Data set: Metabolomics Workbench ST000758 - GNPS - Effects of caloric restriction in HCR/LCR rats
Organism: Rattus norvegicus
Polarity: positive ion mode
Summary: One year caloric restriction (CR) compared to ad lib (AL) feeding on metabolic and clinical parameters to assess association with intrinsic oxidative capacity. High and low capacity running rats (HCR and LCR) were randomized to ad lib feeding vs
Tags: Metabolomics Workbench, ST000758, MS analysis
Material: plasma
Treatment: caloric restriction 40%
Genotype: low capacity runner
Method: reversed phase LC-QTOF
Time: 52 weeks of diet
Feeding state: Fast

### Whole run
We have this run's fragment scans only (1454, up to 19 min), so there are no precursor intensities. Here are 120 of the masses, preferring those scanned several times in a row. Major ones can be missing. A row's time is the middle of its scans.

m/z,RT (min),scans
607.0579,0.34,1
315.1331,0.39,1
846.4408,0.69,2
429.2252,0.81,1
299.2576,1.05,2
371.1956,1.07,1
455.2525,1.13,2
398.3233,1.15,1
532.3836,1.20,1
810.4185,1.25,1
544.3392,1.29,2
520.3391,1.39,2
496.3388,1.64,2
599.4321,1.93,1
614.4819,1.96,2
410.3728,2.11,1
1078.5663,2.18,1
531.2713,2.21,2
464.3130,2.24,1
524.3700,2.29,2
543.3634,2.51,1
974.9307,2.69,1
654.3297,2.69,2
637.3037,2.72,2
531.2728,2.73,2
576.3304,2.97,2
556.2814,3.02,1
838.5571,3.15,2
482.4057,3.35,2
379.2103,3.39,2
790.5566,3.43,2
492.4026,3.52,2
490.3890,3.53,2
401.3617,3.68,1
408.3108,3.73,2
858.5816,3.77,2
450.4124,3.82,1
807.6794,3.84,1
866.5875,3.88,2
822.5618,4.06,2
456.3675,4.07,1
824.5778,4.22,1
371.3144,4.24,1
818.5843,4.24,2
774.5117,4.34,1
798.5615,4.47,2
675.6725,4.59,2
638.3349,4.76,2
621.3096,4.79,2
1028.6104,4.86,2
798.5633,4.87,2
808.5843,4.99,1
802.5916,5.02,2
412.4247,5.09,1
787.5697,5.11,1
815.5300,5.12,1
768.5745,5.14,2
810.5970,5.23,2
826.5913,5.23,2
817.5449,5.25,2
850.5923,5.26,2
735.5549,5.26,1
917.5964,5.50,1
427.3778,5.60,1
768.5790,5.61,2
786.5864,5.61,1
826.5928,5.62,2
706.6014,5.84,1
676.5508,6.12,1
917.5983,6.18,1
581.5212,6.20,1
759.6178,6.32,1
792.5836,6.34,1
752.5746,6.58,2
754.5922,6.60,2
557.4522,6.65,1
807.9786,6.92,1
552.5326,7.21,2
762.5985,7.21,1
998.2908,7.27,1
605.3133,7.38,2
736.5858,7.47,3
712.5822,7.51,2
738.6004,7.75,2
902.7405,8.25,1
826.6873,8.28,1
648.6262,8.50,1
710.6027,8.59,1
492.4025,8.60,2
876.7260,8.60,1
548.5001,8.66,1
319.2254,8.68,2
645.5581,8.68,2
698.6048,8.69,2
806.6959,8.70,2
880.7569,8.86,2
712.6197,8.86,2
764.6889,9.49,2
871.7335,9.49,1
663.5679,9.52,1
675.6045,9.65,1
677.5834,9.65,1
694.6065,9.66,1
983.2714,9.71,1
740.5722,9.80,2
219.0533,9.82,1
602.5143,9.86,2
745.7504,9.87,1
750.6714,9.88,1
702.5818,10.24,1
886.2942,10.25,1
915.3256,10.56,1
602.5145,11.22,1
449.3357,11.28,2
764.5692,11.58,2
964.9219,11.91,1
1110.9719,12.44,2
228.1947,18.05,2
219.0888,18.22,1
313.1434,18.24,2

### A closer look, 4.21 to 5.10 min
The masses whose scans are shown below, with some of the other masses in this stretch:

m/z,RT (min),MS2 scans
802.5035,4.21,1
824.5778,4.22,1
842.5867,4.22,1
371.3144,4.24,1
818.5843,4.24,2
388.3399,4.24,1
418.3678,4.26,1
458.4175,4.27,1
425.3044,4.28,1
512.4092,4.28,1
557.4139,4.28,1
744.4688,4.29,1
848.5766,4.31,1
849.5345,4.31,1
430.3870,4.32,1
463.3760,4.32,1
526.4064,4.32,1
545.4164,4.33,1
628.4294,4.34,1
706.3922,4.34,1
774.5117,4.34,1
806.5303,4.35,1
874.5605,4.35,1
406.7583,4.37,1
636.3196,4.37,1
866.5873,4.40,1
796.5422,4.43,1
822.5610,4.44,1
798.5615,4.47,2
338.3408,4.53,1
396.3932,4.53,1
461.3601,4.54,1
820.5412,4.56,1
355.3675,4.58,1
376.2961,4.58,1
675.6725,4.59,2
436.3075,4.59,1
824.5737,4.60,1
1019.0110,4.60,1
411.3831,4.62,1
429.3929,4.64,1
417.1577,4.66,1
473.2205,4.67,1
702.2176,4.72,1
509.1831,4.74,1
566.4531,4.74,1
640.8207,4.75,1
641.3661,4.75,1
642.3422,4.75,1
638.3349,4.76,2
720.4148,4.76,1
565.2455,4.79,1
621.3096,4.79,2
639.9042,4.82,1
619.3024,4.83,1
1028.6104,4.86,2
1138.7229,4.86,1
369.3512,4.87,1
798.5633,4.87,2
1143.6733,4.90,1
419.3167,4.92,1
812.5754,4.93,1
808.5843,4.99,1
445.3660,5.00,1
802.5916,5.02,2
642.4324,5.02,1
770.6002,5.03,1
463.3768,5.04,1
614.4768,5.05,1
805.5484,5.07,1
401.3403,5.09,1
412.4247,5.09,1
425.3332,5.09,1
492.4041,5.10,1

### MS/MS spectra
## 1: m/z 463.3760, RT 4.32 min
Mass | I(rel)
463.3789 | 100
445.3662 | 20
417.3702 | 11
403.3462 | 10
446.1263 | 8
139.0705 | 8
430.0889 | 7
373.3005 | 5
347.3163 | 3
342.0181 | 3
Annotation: Tentative composition C29H51O4+.

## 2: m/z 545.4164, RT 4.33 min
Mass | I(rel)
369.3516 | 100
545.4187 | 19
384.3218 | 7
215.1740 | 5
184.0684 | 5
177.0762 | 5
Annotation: Tentative composition C34H57O5+. This scan alone may not settle the call. (p = 0.82).
Fragment ions:
- 177.0762 C7H13O5+
- 369.3516 C27H45+
- 545.4187 C34H57O5+ precursor
Chance of each structure for C34H56O5 [M+H]+:
- 24% CC(C)CCCC(C)C1CCC2C3CC=C4CC(OC(=O)OCC5(C)OOC5(C)C)CCC4(C)C3CCC12C
- 5% COCCOC(=O)CCC(=O)OC1CCC2(C)C(=CCC3C2CCC2(C)C(C(C)CCCC(C)C)CCC32)C1
- 71% something else

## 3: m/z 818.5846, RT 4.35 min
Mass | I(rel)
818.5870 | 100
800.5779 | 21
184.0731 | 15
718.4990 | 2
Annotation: C44H85NO10P+; most likely C44H84NO10P as [M+H]+. No structure assigned. (p = 0.80).
Fragment ions:
- 184.0731 C5H15NO4P+
- 718.4990 C38H73NO9P+
- 800.5779 C44H83NO9P+ (H2O lost)
- 818.5870 C44H85NO10P+ precursor

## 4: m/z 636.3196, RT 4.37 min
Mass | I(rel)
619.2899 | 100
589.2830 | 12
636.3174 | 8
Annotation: Ranked ion formulas (unconfirmed): C33H50NO9S+ 0.11. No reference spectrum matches.

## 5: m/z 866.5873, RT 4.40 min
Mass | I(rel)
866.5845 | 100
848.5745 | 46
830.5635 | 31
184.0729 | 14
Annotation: A weak lead: PC 40:6;O2, C48H84NO10P, [M+H]+. (p = 0.59).
Fragment ions:
- 184.0729 C5H15NO4P+
- 830.5635 C48H81NO8P+ (2 H2O lost)
- 848.5745 C48H83NO9P+ (H2O lost)
- 866.5845 C48H85NO10P+ precursor

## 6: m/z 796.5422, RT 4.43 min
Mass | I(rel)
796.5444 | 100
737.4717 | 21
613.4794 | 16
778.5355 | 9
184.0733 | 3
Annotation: Tentative composition C44H79NO9P+. (p = 0.58).
Fragment ions:
- 184.0733 C5H15NO4P+
- 737.4717 C41H70O9P+ (C3H9N lost)
- 778.5355 C44H77NO8P+ (H2O lost)
- 796.5444 C44H79NO9P+ precursor

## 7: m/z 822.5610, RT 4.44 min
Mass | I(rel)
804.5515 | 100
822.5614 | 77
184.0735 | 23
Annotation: Likely the lipid PC 38:6;O (C46H80NO9P, [M+H]+). (p = 0.83).
Fragment ions:
- 184.0735 C5H15NO4P+
- 804.5515 C46H79NO8P+ (H2O lost)
- 822.5614 C46H81NO9P+ precursor

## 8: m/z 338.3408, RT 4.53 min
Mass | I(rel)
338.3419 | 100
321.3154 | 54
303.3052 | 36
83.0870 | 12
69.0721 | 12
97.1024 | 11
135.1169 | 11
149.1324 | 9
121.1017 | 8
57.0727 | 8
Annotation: C22H44NO+; most likely C22H43NO as [M+H]+. No structure assigned. (p = 0.91).
Fragment ions:
- 97.1024 C7H13+
- 121.1017 C9H13+
- 135.1169 C10H15+
- 149.1324 C11H17+
- 303.3052 C22H39+ (H2O + NH3 lost)
- 321.3154 C22H41O+ (NH3 lost)
- 338.3419 C22H44NO+ precursor

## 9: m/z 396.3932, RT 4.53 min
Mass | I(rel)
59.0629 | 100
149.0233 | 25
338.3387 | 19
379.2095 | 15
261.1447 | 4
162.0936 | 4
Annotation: Tentative composition C24H50N3O+. This ion alone may not settle the call. Some main peaks are unassigned, so the spectrum may be mixed.

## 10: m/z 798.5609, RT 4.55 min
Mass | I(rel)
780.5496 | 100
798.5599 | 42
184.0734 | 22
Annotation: C44H81NO9P+; most likely C44H80NO9P as [M+H]+. No structure assigned. (p = 0.83).
Fragment ions:
- 184.0734 C5H15NO4P+
- 780.5496 C44H79NO8P+ (H2O lost)
- 798.5599 C44H81NO9P+ precursor

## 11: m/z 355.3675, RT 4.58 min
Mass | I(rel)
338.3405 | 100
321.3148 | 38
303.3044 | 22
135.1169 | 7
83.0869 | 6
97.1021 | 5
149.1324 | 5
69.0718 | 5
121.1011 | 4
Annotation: Appears at about the same time as scan 8, and together they fit one molecule, C22H43NO, as [M+H]+ there and [M+NH4]+ here. That would make the ion C22H47N2O+.
Fragment ions:
- 83.0869 C6H11+
- 97.1021 C7H13+
- 121.1011 C9H13+
- 135.1169 C10H15+
- 149.1324 C11H17+
- 338.3405 C22H44NO+ (NH3 lost)

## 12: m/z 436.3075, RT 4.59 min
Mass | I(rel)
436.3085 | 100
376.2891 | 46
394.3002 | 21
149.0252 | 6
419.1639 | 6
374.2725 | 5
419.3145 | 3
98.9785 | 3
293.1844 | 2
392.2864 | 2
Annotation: Losses from the precursor: C2H2O to 394.3002, C2H4O2 to 376.2891. Ranked ion formulas (unconfirmed): C22H46NO5S+ 0.42. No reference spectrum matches.

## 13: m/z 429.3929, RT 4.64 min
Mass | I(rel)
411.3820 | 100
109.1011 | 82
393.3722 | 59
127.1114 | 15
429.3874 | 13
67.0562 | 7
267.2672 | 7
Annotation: C26H53O4+; most likely C26H52O4 as [M+H]+. No structure assigned. (p = 1.00).
Fragment ions:
- 109.1011 C8H13+
- 127.1114 C8H15O+
- 267.2672 C18H35O+
- 393.3722 C26H49O2+ (2 H2O lost)
- 411.3820 C26H51O3+ (H2O lost)

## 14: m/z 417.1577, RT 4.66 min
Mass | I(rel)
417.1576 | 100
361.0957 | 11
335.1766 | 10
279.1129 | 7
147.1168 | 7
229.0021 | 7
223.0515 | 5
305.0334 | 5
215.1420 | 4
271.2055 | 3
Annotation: [M+H]+ of C19H30O6P2, probably CC(C)(C)c1ccc(OP2OCC3(COP(O)OC3)CO2)c(C(C)(C)C)c1. (p = 0.79). Class: Benzene and substituted derivatives.
Fragment ions:
- 147.1168 C11H15+
- 215.1420 C15H19O+
- 223.0515 C11H12O3P+
- 229.0021 C5H11O6P2+
- 305.0334 C11H15O6P2+
- 335.1766 C19H28O3P+ (H3O3P lost)
- 361.0957 C15H23O6P2+ (C4H8 lost)
- 417.1576 C19H31O6P2+ precursor
Chance of each structure for C19H30O6P2 [M+H]+:
- 79% CC(C)(C)c1ccc(OP2OCC3(COP(O)OC3)CO2)c(C(C)(C)C)c1
- 21% something else

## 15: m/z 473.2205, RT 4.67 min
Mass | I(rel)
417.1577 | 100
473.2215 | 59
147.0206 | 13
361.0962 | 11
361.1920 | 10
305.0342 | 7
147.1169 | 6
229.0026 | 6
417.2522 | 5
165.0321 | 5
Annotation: Losses from the precursor: C4H8 to 417.1577. Fragments with one fitting formula: 147.1169 C11H15+. Formula: undetermined. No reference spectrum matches.

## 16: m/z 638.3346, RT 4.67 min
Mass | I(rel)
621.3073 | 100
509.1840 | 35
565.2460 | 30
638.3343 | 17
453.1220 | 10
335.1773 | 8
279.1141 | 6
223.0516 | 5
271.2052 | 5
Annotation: Tentative composition C33H54NO7P2+. (p = 0.59).
Fragment ions:
- 223.0516 C11H12O3P+
- 271.2052 C19H27O+
- 453.1220 C21H27O7P2+
- 509.1840 C25H35O7P2+
- 565.2460 C29H43O7P2+ (C4H11N lost)
- 621.3073 C33H51O7P2+ (NH3 lost)
- 638.3343 C33H54NO7P2+ precursor
Chance of each structure for C33H50O7P2 [M+NH4]+:
- 39% CC(C)(C)c1ccc(OP2OCC3(CO2)COP(=O)(Oc2ccc(C(C)(C)C)cc2C(C)(C)C)OC3)c(C(C)(C)C)c1
- 61% something else

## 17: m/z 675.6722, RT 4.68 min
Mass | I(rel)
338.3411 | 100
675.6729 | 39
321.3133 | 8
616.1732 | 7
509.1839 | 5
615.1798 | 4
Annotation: Appears at about the same time as scan 8, and together they fit one molecule, C22H43NO, as [M+H]+ there and [2M+H]+ here. That would make the ion C44H87N2O2+.
Fragment ions:
- 321.3133 C22H41O+
- 338.3411 C22H44NO+
- 675.6729 C44H87N2O2+ precursor

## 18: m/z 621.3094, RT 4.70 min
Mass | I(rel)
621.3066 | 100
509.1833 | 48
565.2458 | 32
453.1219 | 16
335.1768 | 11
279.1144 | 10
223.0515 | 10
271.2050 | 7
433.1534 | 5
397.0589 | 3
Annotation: C33H51O7P2+; most likely C33H50O7P2 as [M+H]+. No structure assigned. (p = 0.95).
Fragment ions:
- 223.0515 C11H12O3P+
- 271.2050 C19H27O+
- 397.0589 C17H19O7P2+
- 433.1534 C19H31O7P2+
- 453.1219 C21H27O7P2+
- 509.1833 C25H35O7P2+
- 565.2458 C29H43O7P2+ (C4H8 lost)
- 621.3066 C33H51O7P2+ precursor

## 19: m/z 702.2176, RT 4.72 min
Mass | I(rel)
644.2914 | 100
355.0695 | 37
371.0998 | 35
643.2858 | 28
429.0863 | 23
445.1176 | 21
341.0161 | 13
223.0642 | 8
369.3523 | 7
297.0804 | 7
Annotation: Reads as siloxane background ion. (p = 0.95)

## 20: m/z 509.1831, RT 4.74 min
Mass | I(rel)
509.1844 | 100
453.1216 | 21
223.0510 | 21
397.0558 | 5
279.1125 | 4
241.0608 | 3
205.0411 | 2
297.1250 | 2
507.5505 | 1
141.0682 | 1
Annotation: Reads as metal adduct ion. (p = 0.66)

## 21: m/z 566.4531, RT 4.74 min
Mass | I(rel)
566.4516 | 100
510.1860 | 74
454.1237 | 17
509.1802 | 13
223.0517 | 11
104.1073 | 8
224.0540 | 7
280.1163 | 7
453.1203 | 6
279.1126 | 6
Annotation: Tentative composition C30H65NO6P+.

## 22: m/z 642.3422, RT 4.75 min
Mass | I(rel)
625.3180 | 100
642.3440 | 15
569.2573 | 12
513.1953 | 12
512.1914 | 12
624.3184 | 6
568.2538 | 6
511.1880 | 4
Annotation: Losses from the precursor: NH3 to 625.3180. Ranked ion formulas (unconfirmed): C36H48F3N3O2P+ 0.09. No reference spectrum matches.

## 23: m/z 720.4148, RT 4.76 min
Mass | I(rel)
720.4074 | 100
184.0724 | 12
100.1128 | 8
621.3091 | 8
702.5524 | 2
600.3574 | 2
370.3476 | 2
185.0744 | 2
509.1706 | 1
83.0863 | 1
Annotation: Fragments with one fitting formula: 100.1128 C6H14N+, 83.0863 C6H11+. Formula: undetermined. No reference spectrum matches.

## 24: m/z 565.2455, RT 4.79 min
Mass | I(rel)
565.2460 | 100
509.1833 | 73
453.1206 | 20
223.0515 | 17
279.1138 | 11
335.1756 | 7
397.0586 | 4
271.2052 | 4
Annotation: Tentative composition C29H43O7P2+. (p = 0.58).
Fragment ions:
- 223.0515 C11H12O3P+
- 271.2052 C19H27O+
- 397.0586 C17H19O7P2+
- 453.1206 C21H27O7P2+
- 509.1833 C25H35O7P2+ (C4H8 lost)
- 565.2460 C29H43O7P2+ precursor

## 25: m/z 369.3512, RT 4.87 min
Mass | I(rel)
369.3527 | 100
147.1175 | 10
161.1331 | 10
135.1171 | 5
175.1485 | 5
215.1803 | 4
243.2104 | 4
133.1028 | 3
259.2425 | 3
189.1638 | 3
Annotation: The ion is C27H45+. (p = 1.00).
Fragment ions:
- 135.1171 C10H15+
- 147.1175 C11H15+
- 161.1331 C12H17+
- 175.1485 C13H19+
- 189.1638 C14H21+
- 215.1803 C16H23+
- 243.2104 C18H27+
- 259.2425 C19H31+
- 369.3527 C27H45+ precursor

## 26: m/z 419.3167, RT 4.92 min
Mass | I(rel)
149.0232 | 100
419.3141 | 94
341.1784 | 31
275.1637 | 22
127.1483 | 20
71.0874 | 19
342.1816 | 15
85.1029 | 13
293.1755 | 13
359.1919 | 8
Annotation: [M+H]+ of C26H42O4; a weak lead is Diisononyl phthalate, CC(C)CCCCCCOC(=O)c1ccccc1C(=O)OCCCCCCC(C)C or something close to it. This scan alone may not settle the call. (p = 0.59).
Fragment ions:
- 127.1483 C9H19+
- 149.0232 C8H5O3+
- 275.1637 C17H23O3+
- 293.1755 C17H25O4+
- 419.3141 C26H43O4+ precursor
Chance of each structure for C26H42O4 [M+H]+:
- 36% Diisononyl phthalate, CC(C)CCCCCCOC(=O)c1ccccc1C(=O)OCCCCCCC(C)C
- 8% Bis(3,5,5-trimethylhexyl) phthalate, CC(CCOC(=O)c1ccccc1C(=O)OCCC(C)CC(C)(C)C)CC(C)(C)C
- 3% Dinonyl phthalate, CCCCCCCCCOC(=O)c1ccccc1C(=O)OCCCCCCCCC
- 3% bis(3,4,4-trimethylhexyl) benzene-1,2-dicarboxylate, CCC(C)(C)C(C)CCOC(=O)c1ccccc1C(=O)OCCC(C)C(C)(C)CC
- 3% bis(4,5,5-trimethylhexyl) benzene-1,2-dicarboxylate, CC(CCCOC(=O)c1ccccc1C(=O)OCCCC(C)C(C)(C)C)C(C)(C)C
- 47% something else

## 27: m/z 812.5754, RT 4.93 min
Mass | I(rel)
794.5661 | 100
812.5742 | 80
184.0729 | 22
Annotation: Tentative composition C45H83NO9P+.
Fragment ions:
- 184.0729 C5H15NO4P+
- 794.5661 C45H81NO8P+ (H2O lost)
- 812.5742 C45H83NO9P+ precursor

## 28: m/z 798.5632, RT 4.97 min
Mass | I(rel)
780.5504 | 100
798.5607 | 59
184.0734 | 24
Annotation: C44H81NO9P+; most likely C44H80NO9P as [M+H]+. No structure assigned. (p = 0.83).
Fragment ions:
- 184.0734 C5H15NO4P+
- 780.5504 C44H79NO8P+ (H2O lost)
- 798.5607 C44H81NO9P+ precursor

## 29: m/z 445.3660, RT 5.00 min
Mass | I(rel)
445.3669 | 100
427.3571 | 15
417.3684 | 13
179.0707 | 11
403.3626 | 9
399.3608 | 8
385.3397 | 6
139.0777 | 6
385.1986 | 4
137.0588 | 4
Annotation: The ion is C29H49O3+. This scan alone may not settle the call.

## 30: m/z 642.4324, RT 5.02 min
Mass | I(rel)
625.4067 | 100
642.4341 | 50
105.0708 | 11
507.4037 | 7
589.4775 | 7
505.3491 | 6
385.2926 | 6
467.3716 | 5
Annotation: Tentative composition C38H60NO7+. (p = 0.51).
Fragment ions:
- 105.0708 C8H9+
- 385.2926 C22H41O5+
- 467.3716 C28H51O5+
- 505.3491 C30H49O6+
- 507.4037 C31H55O5+
- 625.4067 C38H57O7+ (NH3 lost)
- 642.4341 C38H60NO7+ precursor
Chance of each structure for C38H56O7 [M+NH4]+:
- 10% CCCCCCCCCCCCCCCC(=O)OCC(O)C1OC(c2ccc(C)cc2)OC2COC(c3ccc(C)cc3)OC21 (in silico)
- 90% something else

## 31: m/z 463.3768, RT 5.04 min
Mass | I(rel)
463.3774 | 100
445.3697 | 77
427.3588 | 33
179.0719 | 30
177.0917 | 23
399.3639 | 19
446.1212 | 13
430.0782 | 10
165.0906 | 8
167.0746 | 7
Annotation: C29H51O4+; most likely C29H50O4 as [M+H]+. No structure assigned. (p = 0.83).
Fragment ions:
- 165.0906 C10H13O2+
- 177.0917 C11H13O2+
- 399.3639 C28H47O+ (CH2O2 + H2O lost)
- 427.3588 C29H47O2+ (2 H2O lost)
- 445.3697 C29H49O3+ (H2O lost)
- 463.3774 C29H51O4+ precursor
Chance of each structure for C29H50O4 [M+H]+:
- 12% CC1=C(C)C(=O)C2(CCC(C)(O)CCCC(C)CCCC(C)CCCC(C)C)OC2(C)C1=O
- 11% Alpha-Tocospiro A, CC(=O)C1(O)C(C)=C(C)C(=O)C12CCC(C)(CCCC(C)CCCC(C)CCCC(C)C)O2
- 11% CC1=C(CCC(C)(O)CCCC(C)CCCC(C)CCCC(C)C)C(=O)C2(C)OC2(C)C1=O
- 5% CC(=O)C12OC(C)(CCCC(C)CCCC(C)CCCC(C)C)CCC1(O)C(=O)C(C)=C2C
- 3% CC1=C2CCC(C)(CCCC(C)CCCC(C)CCCC(C)C)OC23OC3(C)C(C)(O)C1=O
- 58% something else

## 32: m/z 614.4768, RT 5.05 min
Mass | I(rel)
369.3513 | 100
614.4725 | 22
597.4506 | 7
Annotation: C38H64NO5+; most likely C38H60O5 as [M+NH4]+. No structure assigned. (p = 0.80). Class: Steroids and steroid derivatives.
Fragment ions:
- 369.3513 C27H45+
- 597.4506 C38H61O5+ (NH3 lost)
- 614.4725 C38H64NO5+ precursor

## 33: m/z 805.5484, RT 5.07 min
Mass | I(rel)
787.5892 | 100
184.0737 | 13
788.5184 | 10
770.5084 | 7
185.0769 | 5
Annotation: Tentative composition C44H80NNaO8P+. The selected precursor is its M+1 isotope peak.

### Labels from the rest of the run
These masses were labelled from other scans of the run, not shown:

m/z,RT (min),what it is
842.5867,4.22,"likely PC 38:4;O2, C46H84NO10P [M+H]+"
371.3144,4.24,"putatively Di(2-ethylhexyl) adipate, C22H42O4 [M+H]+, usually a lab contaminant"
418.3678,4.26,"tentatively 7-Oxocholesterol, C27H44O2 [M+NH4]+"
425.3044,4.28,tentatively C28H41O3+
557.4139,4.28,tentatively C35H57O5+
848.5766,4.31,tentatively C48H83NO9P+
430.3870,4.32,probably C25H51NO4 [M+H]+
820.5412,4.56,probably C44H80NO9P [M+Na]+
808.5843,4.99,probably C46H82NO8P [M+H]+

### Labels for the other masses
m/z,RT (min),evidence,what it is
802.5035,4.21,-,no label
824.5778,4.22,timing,probably [M+H-H2O]+ of the molecule that gives 842.5867 (likely PC 38:4;O2)
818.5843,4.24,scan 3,probably C44H84NO10P [M+H]+
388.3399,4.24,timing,"probably [M+NH4]+ of the molecule that gives 371.3144 (putatively Di(2-ethylhexyl) adipate), usually a lab contaminant"
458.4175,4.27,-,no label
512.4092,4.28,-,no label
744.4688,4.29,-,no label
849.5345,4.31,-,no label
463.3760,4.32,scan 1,tentatively C29H51O4+
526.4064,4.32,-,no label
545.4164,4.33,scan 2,tentatively C34H57O5+
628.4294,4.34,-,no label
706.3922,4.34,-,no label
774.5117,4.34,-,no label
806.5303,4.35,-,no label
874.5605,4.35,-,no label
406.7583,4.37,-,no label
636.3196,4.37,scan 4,no label
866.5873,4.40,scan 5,"tentatively PC 40:6;O2, C48H84NO10P [M+H]+"
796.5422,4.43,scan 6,tentatively C44H79NO9P+
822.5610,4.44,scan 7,"likely PC 38:6;O, C46H80NO9P [M+H]+"
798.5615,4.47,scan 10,probably C44H80NO9P [M+H]+
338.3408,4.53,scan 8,probably C22H43NO [M+H]+
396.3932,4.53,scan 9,tentatively C24H50N3O+ (the spectrum may be mixed)
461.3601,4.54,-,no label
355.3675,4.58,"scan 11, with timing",probably [M+NH4]+ of the molecule that gives 338.3408 (C22H43NO)
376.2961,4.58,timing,probably [M+K]+ of the molecule that gives 338.3408 (C22H43NO)
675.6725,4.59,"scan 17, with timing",probably [2M+H]+ of the molecule that gives 338.3408 (C22H43NO)
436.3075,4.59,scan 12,no label
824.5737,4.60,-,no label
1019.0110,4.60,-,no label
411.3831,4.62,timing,probably [M+H-H2O]+ of the molecule that gives 429.3929 (C26H52O4)
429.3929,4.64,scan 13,probably C26H52O4 [M+H]+
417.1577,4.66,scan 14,"likely CC(C)(C)c1ccc(OP2OCC3(COP(O)OC3)CO2)c(C(C)(C)C)c1, C19H30O6P2 [M+H]+, usually a lab contaminant"
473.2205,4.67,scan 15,no label
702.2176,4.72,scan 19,probably a siloxane background ion
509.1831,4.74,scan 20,probably a metal adduct ion
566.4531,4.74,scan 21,tentatively C30H65NO6P+
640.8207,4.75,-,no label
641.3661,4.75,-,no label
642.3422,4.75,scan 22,no label
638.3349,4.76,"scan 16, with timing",probably [M+NH4]+ of the molecule that gives 621.3096 (C33H50O7P2)
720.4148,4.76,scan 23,no label
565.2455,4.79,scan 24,tentatively C29H43O7P2+
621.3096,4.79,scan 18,probably C33H50O7P2 [M+H]+
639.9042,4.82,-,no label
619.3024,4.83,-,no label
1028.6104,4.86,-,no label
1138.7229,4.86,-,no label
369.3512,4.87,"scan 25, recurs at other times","C27H45+ (perhaps background, or a peak's tail)"
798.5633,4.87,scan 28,probably C44H80NO9P [M+H]+
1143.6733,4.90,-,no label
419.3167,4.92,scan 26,"tentatively Diisononyl phthalate or an isomer, C26H42O4 [M+H]+, usually a lab contaminant"
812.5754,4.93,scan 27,tentatively C45H83NO9P+
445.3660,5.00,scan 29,probably C29H49O3+
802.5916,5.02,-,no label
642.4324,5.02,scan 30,tentatively C38H60NO7+
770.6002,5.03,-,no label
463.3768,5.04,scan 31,probably C29H50O4 [M+H]+
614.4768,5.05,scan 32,probably C38H60O5 [M+NH4]+
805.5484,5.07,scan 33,perhaps an isotope peak of C44H80NNaO8P+
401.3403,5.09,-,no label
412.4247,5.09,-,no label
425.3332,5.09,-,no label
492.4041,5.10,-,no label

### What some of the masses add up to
- At 4.22 min, 2 masses probably come from one molecule, likely PC 38:4;O2 (C46H84NO10P): 842.5867 [M+H]+ and 824.5778 [M+H-H2O]+.
- At 4.24 min, 2 masses probably come from one molecule, putatively Di(2-ethylhexyl) adipate (C22H42O4), usually a lab contaminant: 371.3144 [M+H]+ and 388.3399 [M+NH4]+.
- At 4.53 min, 4 masses probably come from one molecule, C22H43NO: 338.3408 [M+H]+, 355.3675 [M+NH4]+, 376.2961 [M+K]+ and 675.6725 [2M+H]+.
- At 4.64 min, 2 masses probably come from one molecule, C26H52O4: 429.3929 [M+H]+ and 411.3831 [M+H-H2O]+.
- At 4.79 min, 2 masses probably come from one molecule, C33H50O7P2: 621.3096 [M+H]+ and 638.3349 [M+NH4]+.